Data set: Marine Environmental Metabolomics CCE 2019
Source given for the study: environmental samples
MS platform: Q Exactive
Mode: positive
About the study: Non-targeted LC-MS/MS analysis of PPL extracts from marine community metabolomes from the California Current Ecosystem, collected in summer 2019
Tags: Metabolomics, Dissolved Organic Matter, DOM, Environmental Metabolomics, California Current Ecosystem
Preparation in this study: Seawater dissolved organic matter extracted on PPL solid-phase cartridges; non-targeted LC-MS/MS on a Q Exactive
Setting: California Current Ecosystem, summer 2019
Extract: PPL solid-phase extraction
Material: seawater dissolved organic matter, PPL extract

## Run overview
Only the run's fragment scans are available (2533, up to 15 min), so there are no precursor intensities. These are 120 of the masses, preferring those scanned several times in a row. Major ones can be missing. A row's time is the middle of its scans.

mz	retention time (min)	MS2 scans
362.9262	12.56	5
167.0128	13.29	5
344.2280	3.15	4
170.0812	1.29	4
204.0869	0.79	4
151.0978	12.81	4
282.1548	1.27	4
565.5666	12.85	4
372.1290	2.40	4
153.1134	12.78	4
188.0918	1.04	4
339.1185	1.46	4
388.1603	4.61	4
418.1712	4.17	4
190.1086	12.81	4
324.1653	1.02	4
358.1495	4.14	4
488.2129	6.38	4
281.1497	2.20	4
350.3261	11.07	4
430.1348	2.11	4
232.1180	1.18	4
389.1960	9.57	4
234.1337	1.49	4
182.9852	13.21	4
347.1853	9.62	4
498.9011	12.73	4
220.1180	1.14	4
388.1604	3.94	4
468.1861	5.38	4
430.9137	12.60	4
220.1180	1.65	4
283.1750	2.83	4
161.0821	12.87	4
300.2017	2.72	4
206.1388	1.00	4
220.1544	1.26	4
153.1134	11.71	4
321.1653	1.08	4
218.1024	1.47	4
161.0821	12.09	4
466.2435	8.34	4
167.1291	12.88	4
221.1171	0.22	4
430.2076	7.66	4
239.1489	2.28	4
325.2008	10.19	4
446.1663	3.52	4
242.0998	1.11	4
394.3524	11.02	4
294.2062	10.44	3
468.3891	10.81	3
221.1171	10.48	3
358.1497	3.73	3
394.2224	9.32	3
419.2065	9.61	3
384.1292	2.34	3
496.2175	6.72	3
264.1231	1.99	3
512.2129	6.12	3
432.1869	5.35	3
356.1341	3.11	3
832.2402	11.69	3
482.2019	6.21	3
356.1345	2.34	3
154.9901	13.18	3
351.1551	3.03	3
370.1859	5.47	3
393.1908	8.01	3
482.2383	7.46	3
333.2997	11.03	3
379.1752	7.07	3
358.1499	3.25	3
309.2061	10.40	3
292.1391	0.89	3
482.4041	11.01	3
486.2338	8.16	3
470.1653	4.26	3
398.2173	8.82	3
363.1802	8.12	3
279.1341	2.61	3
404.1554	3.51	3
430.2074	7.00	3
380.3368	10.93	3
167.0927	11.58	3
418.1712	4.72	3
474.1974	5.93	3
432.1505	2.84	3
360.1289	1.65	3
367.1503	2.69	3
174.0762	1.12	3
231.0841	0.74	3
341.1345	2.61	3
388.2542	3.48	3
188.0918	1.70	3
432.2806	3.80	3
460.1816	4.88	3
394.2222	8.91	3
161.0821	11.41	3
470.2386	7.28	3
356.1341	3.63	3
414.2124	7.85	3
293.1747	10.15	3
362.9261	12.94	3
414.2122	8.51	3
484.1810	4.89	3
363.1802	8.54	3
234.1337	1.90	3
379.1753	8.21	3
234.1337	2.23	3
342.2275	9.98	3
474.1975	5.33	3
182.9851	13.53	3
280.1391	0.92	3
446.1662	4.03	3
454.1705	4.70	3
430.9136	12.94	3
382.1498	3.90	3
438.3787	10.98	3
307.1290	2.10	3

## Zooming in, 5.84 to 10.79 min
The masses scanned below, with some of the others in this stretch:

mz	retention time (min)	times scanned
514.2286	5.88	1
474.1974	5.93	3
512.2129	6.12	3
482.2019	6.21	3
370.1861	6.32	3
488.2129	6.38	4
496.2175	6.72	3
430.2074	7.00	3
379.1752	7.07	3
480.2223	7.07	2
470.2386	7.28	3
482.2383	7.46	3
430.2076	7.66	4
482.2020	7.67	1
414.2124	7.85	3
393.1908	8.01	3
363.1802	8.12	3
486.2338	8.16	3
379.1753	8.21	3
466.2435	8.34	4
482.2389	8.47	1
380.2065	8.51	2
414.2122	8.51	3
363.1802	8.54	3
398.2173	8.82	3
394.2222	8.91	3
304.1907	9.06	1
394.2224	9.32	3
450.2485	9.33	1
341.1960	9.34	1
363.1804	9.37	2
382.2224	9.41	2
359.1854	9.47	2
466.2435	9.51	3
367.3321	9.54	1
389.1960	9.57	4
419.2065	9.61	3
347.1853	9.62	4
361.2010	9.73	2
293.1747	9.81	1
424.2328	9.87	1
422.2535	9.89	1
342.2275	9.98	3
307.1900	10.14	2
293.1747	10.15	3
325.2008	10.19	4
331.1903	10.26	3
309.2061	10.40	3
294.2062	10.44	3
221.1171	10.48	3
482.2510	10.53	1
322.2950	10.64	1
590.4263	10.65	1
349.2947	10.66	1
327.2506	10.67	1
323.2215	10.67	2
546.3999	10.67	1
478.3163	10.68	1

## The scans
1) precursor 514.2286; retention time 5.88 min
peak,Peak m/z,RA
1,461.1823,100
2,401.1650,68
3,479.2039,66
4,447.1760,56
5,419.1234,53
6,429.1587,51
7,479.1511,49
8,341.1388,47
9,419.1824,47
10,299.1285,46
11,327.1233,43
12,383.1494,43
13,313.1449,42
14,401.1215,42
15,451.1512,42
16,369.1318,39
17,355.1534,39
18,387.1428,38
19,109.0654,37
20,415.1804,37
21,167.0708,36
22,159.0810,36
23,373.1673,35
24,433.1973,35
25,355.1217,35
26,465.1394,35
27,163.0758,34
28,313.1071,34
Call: Best ion formula, uncertain: C24H36NO11+. A better scan would help confirm this.

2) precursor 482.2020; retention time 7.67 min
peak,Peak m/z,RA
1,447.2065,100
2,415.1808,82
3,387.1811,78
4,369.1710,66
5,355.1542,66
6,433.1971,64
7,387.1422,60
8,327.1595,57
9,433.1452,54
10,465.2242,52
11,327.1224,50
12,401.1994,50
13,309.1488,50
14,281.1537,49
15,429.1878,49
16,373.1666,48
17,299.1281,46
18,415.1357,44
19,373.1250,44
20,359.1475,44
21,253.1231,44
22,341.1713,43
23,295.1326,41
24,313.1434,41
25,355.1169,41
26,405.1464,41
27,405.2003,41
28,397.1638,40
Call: C23H32NO10+; most likely C23H28O10 as [M+NH4]+. No structure assigned.

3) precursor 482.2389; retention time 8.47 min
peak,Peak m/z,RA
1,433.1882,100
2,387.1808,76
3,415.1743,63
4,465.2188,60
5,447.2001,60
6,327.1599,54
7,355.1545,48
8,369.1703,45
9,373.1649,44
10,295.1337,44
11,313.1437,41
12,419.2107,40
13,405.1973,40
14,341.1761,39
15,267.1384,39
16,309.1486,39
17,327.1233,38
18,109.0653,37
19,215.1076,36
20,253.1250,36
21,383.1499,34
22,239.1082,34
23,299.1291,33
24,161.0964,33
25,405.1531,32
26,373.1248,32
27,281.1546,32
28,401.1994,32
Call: Ion formula C24H36NO9+; adduct and structure open.
Annotated peaks:
  109.0653 = C7H9O+
  161.0964 = C11H13O+
  215.1076 = C14H15O2+
  239.1082 = C16H15O2+
  341.1761 = C21H25O4+
  355.1545 = C21H23O5+
  369.1703 = C22H25O5+
  373.1649 = C21H25O6+
  383.1499 = C22H23O6+
  387.1808 = C22H27O6+
  433.1882 = C23H29O8+

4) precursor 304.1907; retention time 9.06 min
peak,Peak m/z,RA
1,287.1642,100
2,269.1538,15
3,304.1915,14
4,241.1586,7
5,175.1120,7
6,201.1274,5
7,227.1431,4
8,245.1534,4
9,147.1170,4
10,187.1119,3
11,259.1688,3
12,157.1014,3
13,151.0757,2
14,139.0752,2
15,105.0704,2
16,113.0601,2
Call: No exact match. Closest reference: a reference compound, CC1=CC(=O)CC2C1CCC(C)C21COC(c2ccoc2)C1=O ([M+NH4]+ 332.1856), shifted by -27.9949 (-CO). So [M+NH4]+ of C18H22O3. The scaffold is a hypothesis.
Annotated peaks:
  105.0704 = C8H9+
  147.1170 = C11H15+
  175.1120 = C12H15O+
  187.1119 = C13H15O+
  201.1274 = C14H17O+
  227.1431 = C16H19O+ (C2H7NO2 lost)
  269.1538 = C18H21O2+ (H2O + NH3 lost)
  287.1642 = C18H23O3+ (NH3 lost)
  304.1915 = C18H26NO3+ (precursor)

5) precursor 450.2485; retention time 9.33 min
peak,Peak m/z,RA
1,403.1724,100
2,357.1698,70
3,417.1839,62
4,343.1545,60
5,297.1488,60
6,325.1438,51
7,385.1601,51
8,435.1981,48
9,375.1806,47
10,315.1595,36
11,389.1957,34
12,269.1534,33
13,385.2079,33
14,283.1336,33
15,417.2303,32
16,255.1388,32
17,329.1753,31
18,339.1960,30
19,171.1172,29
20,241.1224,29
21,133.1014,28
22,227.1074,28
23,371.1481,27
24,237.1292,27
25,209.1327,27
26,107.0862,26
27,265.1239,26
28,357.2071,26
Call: Best ion formula, uncertain: C24H36NO7+.

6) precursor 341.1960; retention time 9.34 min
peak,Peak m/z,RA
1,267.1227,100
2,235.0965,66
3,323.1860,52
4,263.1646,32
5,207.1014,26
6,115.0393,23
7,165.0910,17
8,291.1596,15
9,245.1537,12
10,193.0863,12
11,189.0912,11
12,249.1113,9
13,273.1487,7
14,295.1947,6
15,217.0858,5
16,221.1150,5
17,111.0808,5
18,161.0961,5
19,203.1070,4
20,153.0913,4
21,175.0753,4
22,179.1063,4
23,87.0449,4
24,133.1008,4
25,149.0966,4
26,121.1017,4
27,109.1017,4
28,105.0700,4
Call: Ion formula C18H29O6+; adduct and structure open.
Annotated peaks:
  87.0449 = C4H7O2+
  111.0808 = C7H11O+
  115.0393 = C5H7O3+
  133.1008 = C10H13+
  149.0966 = C10H13O+
  153.0913 = C9H13O2+
  161.0961 = C11H13O+
  165.0910 = C10H13O2+
  175.0753 = C11H11O2+
  193.0863 = C11H13O3+
  245.1537 = C16H21O2+
  263.1646 = C16H23O3+ (C2H6O3 lost)
  267.1227 = C14H19O5+ (C4H10O lost)
  273.1487 = C17H21O3+
  291.1596 = C17H23O4+
  323.1860 = C18H27O5+ (H2O lost)

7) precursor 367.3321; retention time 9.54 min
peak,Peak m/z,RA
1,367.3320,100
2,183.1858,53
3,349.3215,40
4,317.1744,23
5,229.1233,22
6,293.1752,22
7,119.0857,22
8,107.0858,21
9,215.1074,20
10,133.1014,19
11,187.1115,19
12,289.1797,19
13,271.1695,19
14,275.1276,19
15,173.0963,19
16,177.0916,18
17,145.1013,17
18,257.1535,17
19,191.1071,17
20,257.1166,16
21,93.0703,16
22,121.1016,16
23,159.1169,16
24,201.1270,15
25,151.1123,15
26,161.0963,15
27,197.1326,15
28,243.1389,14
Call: Best ion formula, uncertain: C22H43N2O2+.
Annotated peaks:
  93.0703 = C7H9+
  107.0858 = C8H11+
  119.0857 = C9H11+
  121.1016 = C9H13+
  133.1014 = C10H13+
  145.1013 = C11H13+
  151.1123 = C10H15O+
  159.1169 = C12H15+
  161.0963 = C11H13O+
  173.0963 = C12H13O+
  177.0916 = C11H13O2+
  183.1858 = C11H23N2+
  187.1115 = C13H15O+
  191.1071 = C12H15O2+
  197.1326 = C15H17+
  349.3215 = C22H41N2O+ (H2O lost)
  367.3320 = C22H43N2O2+ (precursor)

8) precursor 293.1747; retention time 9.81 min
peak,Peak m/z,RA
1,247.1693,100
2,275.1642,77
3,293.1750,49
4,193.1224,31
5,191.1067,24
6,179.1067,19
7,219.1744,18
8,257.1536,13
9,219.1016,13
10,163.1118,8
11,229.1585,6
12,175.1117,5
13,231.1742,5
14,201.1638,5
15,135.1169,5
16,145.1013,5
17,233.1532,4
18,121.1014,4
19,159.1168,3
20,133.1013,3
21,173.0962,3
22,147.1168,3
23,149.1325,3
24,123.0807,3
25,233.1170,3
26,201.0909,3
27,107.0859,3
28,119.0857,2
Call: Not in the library, but it fragments like Terrecyclic Acid (C=C1C(=O)CC2C3CCC(C(=O)O)C12CC3(C)C) offset by +44.0262 = +C2H4O. That gives C17H24O4 ([M+H]+). The formula is firmer than the structure.
Annotated peaks:
  107.0859 = C8H11+
  119.0857 = C9H11+
  121.1014 = C9H13+
  123.0807 = C8H11O+
  133.1013 = C10H13+
  135.1169 = C10H15+
  145.1013 = C11H13+
  147.1168 = C11H15+
  159.1168 = C12H15+
  163.1118 = C11H15O+
  173.0962 = C12H13O+
  175.1117 = C12H15O+
  191.1067 = C12H15O2+
  219.1016 = C13H15O3+ (C4H10O lost)
  219.1744 = C15H23O+ (C2H2O3 lost)
  247.1693 = C16H23O2+ (CH2O2 lost)
  257.1536 = C17H21O2+ (2 H2O lost)
  275.1642 = C17H23O3+ (H2O lost)
  293.1750 = C17H25O4+ (precursor)

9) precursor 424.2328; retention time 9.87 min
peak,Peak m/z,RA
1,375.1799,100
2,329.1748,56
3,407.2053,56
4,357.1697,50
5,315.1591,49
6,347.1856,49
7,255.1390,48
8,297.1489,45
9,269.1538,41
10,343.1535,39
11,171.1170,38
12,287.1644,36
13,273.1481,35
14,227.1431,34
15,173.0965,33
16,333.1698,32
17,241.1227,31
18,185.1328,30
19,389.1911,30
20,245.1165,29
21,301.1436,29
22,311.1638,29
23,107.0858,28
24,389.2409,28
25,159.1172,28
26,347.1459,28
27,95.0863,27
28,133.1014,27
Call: Ion formula C22H34NO7+; adduct and structure open.
Annotated peaks:
  95.0863 = C7H11+
  107.0858 = C8H11+
  133.1014 = C10H13+
  159.1172 = C12H15+
  171.1170 = C13H15+
  173.0965 = C12H13O+
  185.1328 = C14H17+
  227.1431 = C16H19O+
  287.1644 = C18H23O3+
  297.1489 = C19H21O3+
  315.1591 = C19H23O4+
  329.1748 = C20H25O4+
  333.1698 = C19H25O5+ (C3H9NO2 lost)
  347.1856 = C20H27O5+ (C2H7NO2 lost)
  357.1697 = C21H25O5+

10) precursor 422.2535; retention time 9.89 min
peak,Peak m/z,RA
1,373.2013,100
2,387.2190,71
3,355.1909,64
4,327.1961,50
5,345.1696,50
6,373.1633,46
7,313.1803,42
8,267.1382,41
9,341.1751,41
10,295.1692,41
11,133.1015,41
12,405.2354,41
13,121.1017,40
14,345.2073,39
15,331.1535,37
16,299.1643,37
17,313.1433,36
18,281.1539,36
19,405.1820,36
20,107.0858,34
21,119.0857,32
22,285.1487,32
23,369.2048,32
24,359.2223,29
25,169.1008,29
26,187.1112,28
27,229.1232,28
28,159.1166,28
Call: C23H36NO6+; most likely C23H32O6 as [M+NH4]+. No structure assigned.
Annotated peaks:
  107.0858 = C8H11+
  119.0857 = C9H11+
  121.1017 = C9H13+
  133.1015 = C10H13+
  159.1166 = C12H15+
  229.1232 = C15H17O2+
  295.1692 = C20H23O2+
  313.1803 = C20H25O3+
  327.1961 = C21H27O3+
  341.1751 = C21H25O4+
  345.1696 = C20H25O5+
  345.2073 = C21H29O4+ (C2H7NO2 lost)
  355.1909 = C22H27O4+
  359.2223 = C22H31O4+ (CH5NO2 lost)
  373.2013 = C22H29O5+
  387.2190 = C23H31O5+ (H2O + NH3 lost)

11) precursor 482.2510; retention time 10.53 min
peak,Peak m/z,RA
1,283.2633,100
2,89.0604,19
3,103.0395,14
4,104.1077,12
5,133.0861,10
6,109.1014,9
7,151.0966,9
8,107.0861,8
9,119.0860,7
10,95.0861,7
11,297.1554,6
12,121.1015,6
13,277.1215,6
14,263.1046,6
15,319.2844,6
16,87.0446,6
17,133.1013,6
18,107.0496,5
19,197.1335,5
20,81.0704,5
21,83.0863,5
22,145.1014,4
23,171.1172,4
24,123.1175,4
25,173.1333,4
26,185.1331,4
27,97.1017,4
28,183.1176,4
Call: Candidate ion formulas, none certain: C21H41NO9P+ 0.79. Assuming C21H41NO9P+: fragments: 319.2844 C18H39O4+, 283.2633 C18H35O2+, 277.1215 C12H22O5P+, 263.1046 C11H20O5P+, 197.1335 C15H17+, 185.1331 C14H17+, 183.1176 C14H15+, 173.1333 C13H17+, 171.1172 C13H15+, 151.0966 C6H15O4+, 145.1014 C11H13+, 133.1013 C10H13+, 133.0861 C6H13O3+, 123.1175 C9H15+, 121.1015 C9H13+, 119.0860 C9H11+, 109.1014 C8H13+, 107.0861 C8H11+, 107.0496 C7H7O+, 104.1077 C5H14NO+, 103.0395 C4H7O3+, 97.1017 C7H13+, 95.0861 C7H11+, 89.0604 C4H9O2+, 87.0446 C4H7O2+, 83.0863 C6H11+, 81.0704 C6H9+. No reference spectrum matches.

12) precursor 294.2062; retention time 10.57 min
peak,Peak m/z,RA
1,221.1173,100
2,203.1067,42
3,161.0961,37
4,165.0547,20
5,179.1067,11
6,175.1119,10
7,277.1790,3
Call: Ion formula C17H28NO3+; adduct and structure open. Class: Benzene and substituted derivatives.
Annotated peaks:
  161.0961 = C11H13O+
  165.0547 = C9H9O3+
  175.1119 = C12H15O+
  179.1067 = C11H15O2+
  221.1173 = C13H17O3+ (C4H11N lost)

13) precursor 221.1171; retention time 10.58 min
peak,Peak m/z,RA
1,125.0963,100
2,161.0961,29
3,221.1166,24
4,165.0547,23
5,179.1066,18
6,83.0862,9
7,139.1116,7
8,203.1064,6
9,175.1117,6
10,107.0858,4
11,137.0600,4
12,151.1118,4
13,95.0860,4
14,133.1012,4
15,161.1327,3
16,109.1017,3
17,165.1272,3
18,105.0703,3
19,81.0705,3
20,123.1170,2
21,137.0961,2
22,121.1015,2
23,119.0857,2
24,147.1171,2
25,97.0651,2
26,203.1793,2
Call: Ion formula C13H17O3+; adduct and structure open.
Annotated peaks:
  83.0862 = C6H11+
  107.0858 = C8H11+
  125.0963 = C8H13O+ (C5H4O2 lost)
  137.0600 = C8H9O2+ (C5H8O lost)
  139.1116 = C9H15O+ (C4H2O2 lost)
  161.0961 = C11H13O+ (C2H4O2 lost)
  165.0547 = C9H9O3+ (C4H8 lost)
  175.1117 = C12H15O+ (CH2O2 lost)
  179.1066 = C11H15O2+ (C2H2O lost)
  221.1166 = C13H17O3+ (precursor)

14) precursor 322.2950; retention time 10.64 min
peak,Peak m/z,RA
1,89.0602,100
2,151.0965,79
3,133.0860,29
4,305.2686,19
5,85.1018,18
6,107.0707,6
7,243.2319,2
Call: [M+NH4]+ of C17H36O4; a weak lead is 2-[2-(2-undecoxyethoxy)ethoxy]ethanol, CCCCCCCCCCCOCCOCCOCCO or something close to it. Class: Organooxygen compounds.
Annotated peaks:
  85.1018 = C6H13+
  107.0707 = C4H11O3+
  151.0965 = C6H15O4+
  305.2686 = C17H37O4+ (NH3 lost)

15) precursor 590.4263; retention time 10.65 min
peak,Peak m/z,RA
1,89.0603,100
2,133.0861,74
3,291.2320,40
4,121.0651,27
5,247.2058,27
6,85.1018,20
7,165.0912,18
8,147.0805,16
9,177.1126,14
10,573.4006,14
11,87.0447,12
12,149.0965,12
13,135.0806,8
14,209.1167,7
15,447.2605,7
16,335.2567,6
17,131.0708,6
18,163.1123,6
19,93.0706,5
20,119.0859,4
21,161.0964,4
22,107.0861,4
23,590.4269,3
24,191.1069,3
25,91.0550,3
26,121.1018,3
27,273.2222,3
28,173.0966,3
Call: [M+NH4]+ of C31H56O9; a weak lead is CCCCCCCCCc1ccc(OCCOCCOCCOCCOCCOCCOCCOCCO)cc1 or something close to it. Class: Phenol ethers.
Possible structures for C31H56O9 [M+NH4]+ (probability):
  CCCCCCCCCc1ccc(OCCOCCOCCOCCOCCOCCOCCOCCO)cc1: 0.30
  CCCCCCC(C)(C)c1ccc(OCCOCCOCCOCCOCCOCCOCCOCCO)cc1: 0.20
  other: 0.50
Annotated peaks:
  85.1018 = C6H13+
  87.0447 = C4H7O2+
  93.0706 = C7H9+
  121.0651 = C8H9O+
  131.0708 = C6H11O3+
  135.0806 = C9H11O+
  147.0805 = C10H11O+
  149.0965 = C10H13O+
  163.1123 = C11H15O+
  165.0912 = C10H13O2+
  247.2058 = C17H27O+
  291.2320 = C19H31O2+
  447.2605 = C22H39O9+
  573.4006 = C31H57O9+ (NH3 lost)
  590.4269 = C31H60NO9+ (precursor)

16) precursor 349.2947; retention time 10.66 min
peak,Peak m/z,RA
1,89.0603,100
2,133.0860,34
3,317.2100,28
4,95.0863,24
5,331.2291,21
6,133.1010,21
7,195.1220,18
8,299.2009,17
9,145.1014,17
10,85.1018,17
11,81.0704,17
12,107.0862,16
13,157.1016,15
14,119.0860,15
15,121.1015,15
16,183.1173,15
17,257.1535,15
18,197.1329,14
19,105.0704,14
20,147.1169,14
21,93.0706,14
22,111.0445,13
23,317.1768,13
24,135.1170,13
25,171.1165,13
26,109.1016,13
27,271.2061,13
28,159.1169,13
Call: C19H41O5+; most likely C19H40O5 as [M+H]+. No structure assigned. Class: Organooxygen compounds. A better scan would help confirm this.
Possible structures for C19H40O5 [M+H]+ (probability):
  2-[2-[2-(2-undecoxyethoxy)ethoxy]ethoxy]ethanol, CCCCCCCCCCCOCCOCCOCCOCCO: 0.24
  other: 0.76
Annotated peaks:
  81.0704 = C6H9+
  85.1018 = C6H13+
  93.0706 = C7H9+
  95.0863 = C7H11+
  105.0704 = C8H9+
  107.0862 = C8H11+
  109.1016 = C8H13+
  111.0445 = C6H7O2+
  119.0860 = C9H11+
  121.1015 = C9H13+
  133.1010 = C10H13+
  135.1170 = C10H15+
  145.1014 = C11H13+
  147.1169 = C11H15+
  159.1169 = C12H15+

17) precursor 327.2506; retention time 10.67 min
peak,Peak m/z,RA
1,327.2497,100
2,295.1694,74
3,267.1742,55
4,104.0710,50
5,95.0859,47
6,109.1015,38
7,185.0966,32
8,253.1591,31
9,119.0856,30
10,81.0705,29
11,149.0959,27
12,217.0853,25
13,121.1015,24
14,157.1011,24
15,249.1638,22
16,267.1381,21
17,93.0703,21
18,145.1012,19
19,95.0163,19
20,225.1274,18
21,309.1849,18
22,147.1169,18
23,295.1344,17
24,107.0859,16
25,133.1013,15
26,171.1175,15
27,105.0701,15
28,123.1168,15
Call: Elutes with scan 14, and together they fit one molecule, C17H36O4, as [M+NH4]+ there and [M+Na]+ here. That would make the ion C17H36NaO4+.

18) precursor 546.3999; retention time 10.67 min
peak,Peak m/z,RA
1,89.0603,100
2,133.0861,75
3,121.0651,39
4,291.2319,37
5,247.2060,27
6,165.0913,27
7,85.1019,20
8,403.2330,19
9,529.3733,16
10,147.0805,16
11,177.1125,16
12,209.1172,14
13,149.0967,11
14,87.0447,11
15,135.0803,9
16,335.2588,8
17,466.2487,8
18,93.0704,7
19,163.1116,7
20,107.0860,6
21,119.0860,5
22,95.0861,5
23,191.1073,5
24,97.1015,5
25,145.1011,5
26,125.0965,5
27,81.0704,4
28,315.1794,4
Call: [M+NH4]+ of C29H52O8; a weak lead is CCCCCCCCCc1ccc(OCCOCCOCCOCCOCCOCCOCCO)cc1 or something close to it. Class: Benzene and substituted derivatives.
Possible structures for C29H52O8 [M+NH4]+ (probability):
  CCCCCCCCCc1ccc(OCCOCCOCCOCCOCCOCCOCCO)cc1: 0.22
  CCCCCCC(C)(C)c1ccc(OCCOCCOCCOCCOCCOCCOCCO)cc1: 0.18
  other: 0.60
Annotated peaks:
  81.0704 = C6H9+
  85.1019 = C6H13+
  87.0447 = C4H7O2+
  93.0704 = C7H9+
  95.0861 = C7H11+
  97.1015 = C7H13+
  107.0860 = C8H11+
  119.0860 = C9H11+
  121.0651 = C8H9O+
  125.0965 = C8H13O+
  135.0803 = C9H11O+
  145.1011 = C11H13+
  147.0805 = C10H11O+
  149.0967 = C10H13O+
  163.1116 = C11H15O+
  165.0913 = C10H13O2+
  191.1073 = C12H15O2+
  209.1172 = C12H17O3+
  247.2060 = C17H27O+
  291.2319 = C19H31O2+
  403.2330 = C20H35O8+

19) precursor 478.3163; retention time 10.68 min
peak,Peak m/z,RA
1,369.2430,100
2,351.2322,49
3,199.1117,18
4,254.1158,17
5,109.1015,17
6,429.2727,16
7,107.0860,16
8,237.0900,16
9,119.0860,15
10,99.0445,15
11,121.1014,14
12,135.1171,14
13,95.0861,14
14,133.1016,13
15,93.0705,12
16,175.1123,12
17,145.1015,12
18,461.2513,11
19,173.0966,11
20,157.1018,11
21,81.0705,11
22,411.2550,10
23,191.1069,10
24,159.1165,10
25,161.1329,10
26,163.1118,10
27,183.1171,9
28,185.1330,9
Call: C27H44NO6+; most likely C27H40O6 as [M+NH4]+. No structure assigned.
Annotated peaks:
  81.0705 = C6H9+
  93.0705 = C7H9+
  95.0861 = C7H11+
  99.0445 = C5H7O2+
  107.0860 = C8H11+
  109.1015 = C8H13+
  119.0860 = C9H11+
  121.1014 = C9H13+
  133.1016 = C10H13+
  135.1171 = C10H15+
  145.1015 = C11H13+
  157.1018 = C12H13+
  159.1165 = C12H15+
  161.1329 = C12H17+
  163.1118 = C11H15O+
  173.0966 = C12H13O+
  175.1123 = C12H15O+
  183.1171 = C14H15+
  185.1330 = C14H17+
  191.1069 = C12H15O2+
  199.1117 = C14H15O+
  254.1158 = C13H18O5+•
  351.2322 = C24H31O2+
  369.2430 = C24H33O3+
  411.2550 = C26H35O4+

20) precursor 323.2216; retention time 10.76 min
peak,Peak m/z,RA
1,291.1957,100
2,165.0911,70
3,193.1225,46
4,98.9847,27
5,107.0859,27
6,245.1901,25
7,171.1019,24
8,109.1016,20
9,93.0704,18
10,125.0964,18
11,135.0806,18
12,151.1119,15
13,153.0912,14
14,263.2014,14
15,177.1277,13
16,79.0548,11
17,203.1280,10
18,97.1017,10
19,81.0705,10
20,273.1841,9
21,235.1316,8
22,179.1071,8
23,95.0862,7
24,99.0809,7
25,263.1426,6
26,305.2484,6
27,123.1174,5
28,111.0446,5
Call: C19H31O4+; most likely C19H30O4 as [M+H]+. No structure assigned.
Annotated peaks:
  79.0548 = C6H7+
  81.0705 = C6H9+
  93.0704 = C7H9+
  95.0862 = C7H11+
  97.1017 = C7H13+
  99.0809 = C6H11O+
  107.0859 = C8H11+
  109.1016 = C8H13+
  111.0446 = C6H7O2+
  123.1174 = C9H15+
  125.0964 = C8H13O+
  135.0806 = C9H11O+
  151.1119 = C10H15O+
  153.0912 = C9H13O2+
  165.0911 = C10H13O2+
  171.1019 = C9H15O3+
  177.1277 = C12H17O+
  179.1071 = C11H15O2+
  193.1225 = C12H17O2+
  203.1280 = C10H19O4+
  245.1901 = C17H25O+ (C2H6O3 lost)
  263.2014 = C17H27O2+ (C2H4O2 lost)
  291.1957 = C18H27O3+ (CH4O lost)

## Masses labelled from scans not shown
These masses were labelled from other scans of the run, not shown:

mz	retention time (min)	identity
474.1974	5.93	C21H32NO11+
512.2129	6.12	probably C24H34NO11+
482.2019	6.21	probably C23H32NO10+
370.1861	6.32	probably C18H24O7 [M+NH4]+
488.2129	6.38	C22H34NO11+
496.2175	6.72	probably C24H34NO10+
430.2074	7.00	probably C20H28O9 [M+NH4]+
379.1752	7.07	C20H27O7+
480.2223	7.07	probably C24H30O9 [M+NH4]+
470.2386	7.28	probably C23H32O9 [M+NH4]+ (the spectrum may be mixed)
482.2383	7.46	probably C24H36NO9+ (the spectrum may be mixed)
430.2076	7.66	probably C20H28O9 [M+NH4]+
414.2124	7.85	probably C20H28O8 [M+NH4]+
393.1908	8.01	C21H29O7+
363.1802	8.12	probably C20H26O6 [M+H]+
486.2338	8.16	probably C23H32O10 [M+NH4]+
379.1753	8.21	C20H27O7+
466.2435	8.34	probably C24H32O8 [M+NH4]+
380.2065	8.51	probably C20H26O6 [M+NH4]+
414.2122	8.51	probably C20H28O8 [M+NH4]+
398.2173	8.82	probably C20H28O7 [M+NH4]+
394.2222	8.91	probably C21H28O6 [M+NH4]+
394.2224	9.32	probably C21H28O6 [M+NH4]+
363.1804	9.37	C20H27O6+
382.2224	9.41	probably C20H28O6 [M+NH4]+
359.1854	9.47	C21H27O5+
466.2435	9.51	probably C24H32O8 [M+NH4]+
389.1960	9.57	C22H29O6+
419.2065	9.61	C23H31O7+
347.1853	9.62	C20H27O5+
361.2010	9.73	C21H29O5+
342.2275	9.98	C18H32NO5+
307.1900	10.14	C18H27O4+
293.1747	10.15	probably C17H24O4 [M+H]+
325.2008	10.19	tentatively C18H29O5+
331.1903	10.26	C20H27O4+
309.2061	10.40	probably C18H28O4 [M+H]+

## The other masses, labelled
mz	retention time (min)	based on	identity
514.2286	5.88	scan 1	tentatively C24H36NO11+
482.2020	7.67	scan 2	probably C23H28O10 [M+NH4]+
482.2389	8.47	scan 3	C24H36NO9+
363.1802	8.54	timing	probably [M+H]+ of the molecule that gives 380.2065 (C20H26O6)
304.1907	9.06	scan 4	probably C18H22O3 [M+NH4]+
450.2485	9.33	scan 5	tentatively C24H36NO7+
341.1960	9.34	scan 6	C18H29O6+
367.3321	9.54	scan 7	tentatively C22H43N2O2+
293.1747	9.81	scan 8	probably C17H24O4 [M+H]+
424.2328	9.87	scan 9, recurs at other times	C22H34NO7+ (perhaps background, or a peak's tail)
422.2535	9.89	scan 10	probably C23H32O6 [M+NH4]+
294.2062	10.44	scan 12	C17H28NO3+
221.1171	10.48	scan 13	C13H17O3+
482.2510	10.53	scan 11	unlabelled
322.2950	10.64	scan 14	tentatively 2-[2-(2-undecoxyethoxy)ethoxy]ethanol or an isomer, C17H36O4 [M+NH4]+, usually a lab contaminant
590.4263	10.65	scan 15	tentatively CCCCCCCCCc1ccc(OCCOCCOCCOCCOCCOCCOCCOCCO)cc1 or an isomer, C31H56O9 [M+NH4]+, usually a lab contaminant
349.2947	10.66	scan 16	probably C19H40O5 [M+H]+
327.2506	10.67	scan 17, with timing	probably [M+Na]+ of the molecule that gives 322.2950 (tentatively 2-[2-(2-undecoxyethoxy)ethoxy]ethanol or an isomer), usually a lab contaminant
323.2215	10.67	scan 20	probably C19H30O4 [M+H]+
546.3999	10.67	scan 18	tentatively CCCCCCCCCc1ccc(OCCOCCOCCOCCOCCOCCOCCO)cc1 or an isomer, C29H52O8 [M+NH4]+, usually a lab contaminant
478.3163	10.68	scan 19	probably C27H40O6 [M+NH4]+

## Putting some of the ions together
- At 8.51 min, 2 masses probably come from one molecule, C20H26O6: 380.2065 [M+NH4]+ and 363.1802 [M+H]+.
- At 10.64 min, 2 masses probably come from one molecule, tentatively 2-[2-(2-undecoxyethoxy)ethoxy]ethanol or an isomer (C17H36O4), usually a lab contaminant: 322.2950 [M+NH4]+ and 327.2506 [M+Na]+.